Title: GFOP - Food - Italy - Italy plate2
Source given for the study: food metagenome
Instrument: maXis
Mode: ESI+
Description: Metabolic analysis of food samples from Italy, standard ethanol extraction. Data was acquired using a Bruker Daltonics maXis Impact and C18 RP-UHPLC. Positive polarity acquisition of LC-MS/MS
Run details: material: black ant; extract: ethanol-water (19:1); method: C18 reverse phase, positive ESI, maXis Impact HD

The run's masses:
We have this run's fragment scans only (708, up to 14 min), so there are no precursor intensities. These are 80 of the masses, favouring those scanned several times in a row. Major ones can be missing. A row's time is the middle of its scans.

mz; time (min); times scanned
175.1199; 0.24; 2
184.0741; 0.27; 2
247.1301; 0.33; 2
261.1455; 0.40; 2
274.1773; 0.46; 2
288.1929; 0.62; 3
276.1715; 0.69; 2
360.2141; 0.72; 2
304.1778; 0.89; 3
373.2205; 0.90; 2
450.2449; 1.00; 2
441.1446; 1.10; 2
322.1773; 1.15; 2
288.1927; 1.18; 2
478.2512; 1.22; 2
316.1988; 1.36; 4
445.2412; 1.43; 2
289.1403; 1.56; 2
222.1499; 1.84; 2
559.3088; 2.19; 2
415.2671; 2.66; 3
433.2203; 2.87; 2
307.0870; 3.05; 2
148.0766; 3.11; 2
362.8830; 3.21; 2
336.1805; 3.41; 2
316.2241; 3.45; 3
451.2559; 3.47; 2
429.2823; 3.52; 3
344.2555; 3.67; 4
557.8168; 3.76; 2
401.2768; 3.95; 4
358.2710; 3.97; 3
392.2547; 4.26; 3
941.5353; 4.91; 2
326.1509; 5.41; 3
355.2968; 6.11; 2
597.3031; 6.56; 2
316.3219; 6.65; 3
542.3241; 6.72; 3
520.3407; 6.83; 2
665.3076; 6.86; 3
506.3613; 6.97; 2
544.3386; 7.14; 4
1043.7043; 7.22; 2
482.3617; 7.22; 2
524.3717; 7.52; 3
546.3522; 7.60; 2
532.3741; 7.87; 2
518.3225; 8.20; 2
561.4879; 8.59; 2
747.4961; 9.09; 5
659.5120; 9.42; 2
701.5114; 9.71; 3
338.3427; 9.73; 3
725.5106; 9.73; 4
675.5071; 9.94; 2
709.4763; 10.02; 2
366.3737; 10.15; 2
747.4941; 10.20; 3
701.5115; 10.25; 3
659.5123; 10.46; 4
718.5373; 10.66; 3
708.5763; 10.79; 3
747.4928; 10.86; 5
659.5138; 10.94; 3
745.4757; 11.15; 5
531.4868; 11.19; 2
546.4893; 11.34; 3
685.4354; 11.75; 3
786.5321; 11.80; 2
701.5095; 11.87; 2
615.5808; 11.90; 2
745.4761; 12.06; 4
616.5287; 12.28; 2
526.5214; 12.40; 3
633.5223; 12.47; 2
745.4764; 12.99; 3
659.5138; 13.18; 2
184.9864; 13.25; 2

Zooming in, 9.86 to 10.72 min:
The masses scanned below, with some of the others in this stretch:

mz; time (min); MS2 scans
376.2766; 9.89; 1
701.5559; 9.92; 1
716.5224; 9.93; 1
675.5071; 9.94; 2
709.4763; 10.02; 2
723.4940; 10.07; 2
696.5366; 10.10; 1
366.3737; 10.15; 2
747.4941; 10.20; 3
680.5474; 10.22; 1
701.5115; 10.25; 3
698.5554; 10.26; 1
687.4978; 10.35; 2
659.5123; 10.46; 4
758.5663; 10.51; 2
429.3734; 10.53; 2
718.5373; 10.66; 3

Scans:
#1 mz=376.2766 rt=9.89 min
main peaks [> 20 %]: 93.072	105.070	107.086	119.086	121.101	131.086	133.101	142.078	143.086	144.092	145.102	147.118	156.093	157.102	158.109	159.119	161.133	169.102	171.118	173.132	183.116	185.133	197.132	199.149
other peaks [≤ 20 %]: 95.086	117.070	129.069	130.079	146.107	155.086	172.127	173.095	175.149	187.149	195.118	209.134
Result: By mass alone: 171.118 C13H15+, 169.102 C13H13+, 161.133 C12H17+, 159.119 C12H15+, 157.102 C12H13+, 147.118 C11H15+, 145.102 C11H13+, 143.086 C11H11+, 131.086 C10H11+, 119.086 C9H11+, 107.086 C8H11+, 105.070 C8H9+, 95.086 C7H11+.

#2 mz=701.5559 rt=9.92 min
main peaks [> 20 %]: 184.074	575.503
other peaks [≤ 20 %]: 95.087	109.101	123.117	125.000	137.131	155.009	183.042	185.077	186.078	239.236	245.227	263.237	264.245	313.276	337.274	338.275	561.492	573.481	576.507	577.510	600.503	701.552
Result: Likely formula C39H77N2O6P ([M+H]+, ion C39H78N2O6P+).
Annotated peaks:
  313.276: C19H37O3+
  184.074: C5H15NO4P+

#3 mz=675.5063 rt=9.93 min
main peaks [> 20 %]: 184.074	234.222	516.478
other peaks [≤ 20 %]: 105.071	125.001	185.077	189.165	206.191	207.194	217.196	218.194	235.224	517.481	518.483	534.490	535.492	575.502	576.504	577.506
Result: Tentatively the lipid SM 31:2;O3 (C36H71N2O7P, [M+H]+).
Annotated peaks:
  184.074: C5H15NO4P+

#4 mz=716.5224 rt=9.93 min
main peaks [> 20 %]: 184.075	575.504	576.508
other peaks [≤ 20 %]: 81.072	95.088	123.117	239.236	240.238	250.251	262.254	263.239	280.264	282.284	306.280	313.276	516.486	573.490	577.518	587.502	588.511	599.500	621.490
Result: Ion formula C39H75NO8P+; adduct and structure open.

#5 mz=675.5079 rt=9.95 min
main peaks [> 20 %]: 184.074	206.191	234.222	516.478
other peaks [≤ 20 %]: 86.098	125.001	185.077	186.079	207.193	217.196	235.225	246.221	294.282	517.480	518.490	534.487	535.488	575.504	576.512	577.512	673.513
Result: Tentatively the lipid SM 31:2;O3 (C36H71N2O7P, [M+H]+).
Annotated peaks:
  206.191: C14H24N+
  184.074: C5H15NO4P+

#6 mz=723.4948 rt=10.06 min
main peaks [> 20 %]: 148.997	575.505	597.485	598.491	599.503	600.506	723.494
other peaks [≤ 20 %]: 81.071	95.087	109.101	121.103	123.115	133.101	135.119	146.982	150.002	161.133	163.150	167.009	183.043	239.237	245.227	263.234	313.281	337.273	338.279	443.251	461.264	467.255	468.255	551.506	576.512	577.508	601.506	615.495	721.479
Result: By mass alone: 161.133 C12H17+, 81.071 C6H9+.

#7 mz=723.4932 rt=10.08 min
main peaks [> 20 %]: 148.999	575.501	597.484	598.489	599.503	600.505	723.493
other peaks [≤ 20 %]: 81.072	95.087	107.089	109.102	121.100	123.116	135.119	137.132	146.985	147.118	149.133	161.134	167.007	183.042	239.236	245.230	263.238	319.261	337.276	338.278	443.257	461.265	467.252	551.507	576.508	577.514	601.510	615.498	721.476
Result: By mass alone: 109.102 C8H13+, 95.087 C7H11+. Formula candidates: C39H73NaO8P+ 0.23.

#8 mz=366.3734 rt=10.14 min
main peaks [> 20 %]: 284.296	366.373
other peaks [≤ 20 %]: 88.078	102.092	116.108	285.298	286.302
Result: Likely N-cyclohexyloctadecanamide, CCCCCCCCCCCCCCCCCC(=O)NC1CCCCC1 or a close isomer (C24H47NO, [M+H]+).
Annotated peaks:
  366.373: C24H48NO+ (precursor)
  284.296: C18H38NO+ loss of C6H10

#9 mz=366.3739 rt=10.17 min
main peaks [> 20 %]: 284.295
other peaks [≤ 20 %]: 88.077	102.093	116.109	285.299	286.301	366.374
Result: Likely N-cyclohexyloctadecanamide, CCCCCCCCCCCCCCCCCC(=O)NC1CCCCC1 or a close isomer (C24H47NO, [M+H]+).
Annotated peaks:
  366.374: C24H48NO+ (precursor)
  284.295: C18H38NO+ loss of C6H10

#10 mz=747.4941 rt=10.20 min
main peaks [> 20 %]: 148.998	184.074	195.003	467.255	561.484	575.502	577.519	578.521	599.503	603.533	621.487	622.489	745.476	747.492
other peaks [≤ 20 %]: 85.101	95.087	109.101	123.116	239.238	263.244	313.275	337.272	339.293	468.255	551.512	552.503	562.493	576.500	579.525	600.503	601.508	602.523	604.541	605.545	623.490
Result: By mass alone: 95.087 C7H11+, 85.101 C6H13+.

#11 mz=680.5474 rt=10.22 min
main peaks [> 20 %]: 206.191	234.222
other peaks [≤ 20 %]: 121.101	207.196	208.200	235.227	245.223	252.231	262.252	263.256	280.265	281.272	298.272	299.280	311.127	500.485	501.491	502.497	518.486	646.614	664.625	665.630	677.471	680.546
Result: Likely the lipid HexCer 34:2;O2 (C40H75NO8, [M+H-H2O]+).
Annotated peaks:
  680.546: C40H74NO7+ (precursor)
  500.485: C34H62NO+ loss of C6H12O6
  280.265: C18H34NO+
  206.191: C14H24N+

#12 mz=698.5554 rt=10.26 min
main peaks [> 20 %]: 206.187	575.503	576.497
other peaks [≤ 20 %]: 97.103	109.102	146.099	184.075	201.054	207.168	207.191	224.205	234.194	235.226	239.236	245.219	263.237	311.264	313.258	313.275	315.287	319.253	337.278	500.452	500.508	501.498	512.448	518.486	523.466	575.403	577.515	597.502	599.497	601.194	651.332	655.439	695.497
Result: By mass alone: 109.102 C8H13+, 97.103 C7H13+.

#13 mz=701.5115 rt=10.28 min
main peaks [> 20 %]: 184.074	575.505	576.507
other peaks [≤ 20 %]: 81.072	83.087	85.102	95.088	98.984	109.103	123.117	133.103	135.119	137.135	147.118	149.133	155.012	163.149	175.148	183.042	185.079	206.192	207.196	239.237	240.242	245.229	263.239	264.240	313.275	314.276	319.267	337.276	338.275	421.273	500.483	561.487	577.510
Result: Ion formula C39H74O8P+; adduct and structure open.

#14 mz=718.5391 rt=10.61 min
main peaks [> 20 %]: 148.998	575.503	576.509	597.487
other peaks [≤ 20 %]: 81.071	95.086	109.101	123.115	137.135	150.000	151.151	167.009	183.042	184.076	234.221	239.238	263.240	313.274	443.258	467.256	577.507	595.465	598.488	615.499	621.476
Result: Ion formula probably C39H77NO8P+. This ion alone may not settle the call.

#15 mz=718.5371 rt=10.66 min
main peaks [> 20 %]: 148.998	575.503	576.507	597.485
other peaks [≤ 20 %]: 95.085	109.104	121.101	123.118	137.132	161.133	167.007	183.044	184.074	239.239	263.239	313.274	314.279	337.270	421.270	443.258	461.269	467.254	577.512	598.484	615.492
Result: Ion formula C39H77NO8P+; adduct and structure open.

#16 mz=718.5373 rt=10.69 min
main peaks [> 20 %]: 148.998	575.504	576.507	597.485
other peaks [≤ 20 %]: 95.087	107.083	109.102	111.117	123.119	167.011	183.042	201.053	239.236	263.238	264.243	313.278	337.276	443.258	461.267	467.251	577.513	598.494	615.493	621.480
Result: Ion formula C39H77NO8P+; adduct and structure open.

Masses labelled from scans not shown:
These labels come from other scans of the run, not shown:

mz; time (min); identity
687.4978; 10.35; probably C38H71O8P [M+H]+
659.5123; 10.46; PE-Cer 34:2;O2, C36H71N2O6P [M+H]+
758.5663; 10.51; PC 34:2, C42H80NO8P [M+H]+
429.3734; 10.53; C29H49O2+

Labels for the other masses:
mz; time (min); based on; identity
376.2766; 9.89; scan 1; unknown
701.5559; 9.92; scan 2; probably C39H77N2O6P [M+H]+
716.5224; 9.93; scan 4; probably C39H75NO8P+
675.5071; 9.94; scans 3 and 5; tentatively SM 31:2;O3, C36H71N2O7P [M+H]+
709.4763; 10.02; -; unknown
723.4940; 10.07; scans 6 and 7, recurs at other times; unknown (perhaps background, or a peak's tail)
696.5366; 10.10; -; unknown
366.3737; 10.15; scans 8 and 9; likely N-cyclohexyloctadecanamide or an isomer, C24H47NO [M+H]+, usually a lab contaminant
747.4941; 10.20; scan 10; unknown
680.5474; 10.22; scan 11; likely HexCer 34:2;O2, C40H75NO8 [M+H-H2O]+
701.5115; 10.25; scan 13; probably C39H74O8P+
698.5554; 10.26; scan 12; unknown
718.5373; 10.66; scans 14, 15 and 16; tentatively C39H77NO8P+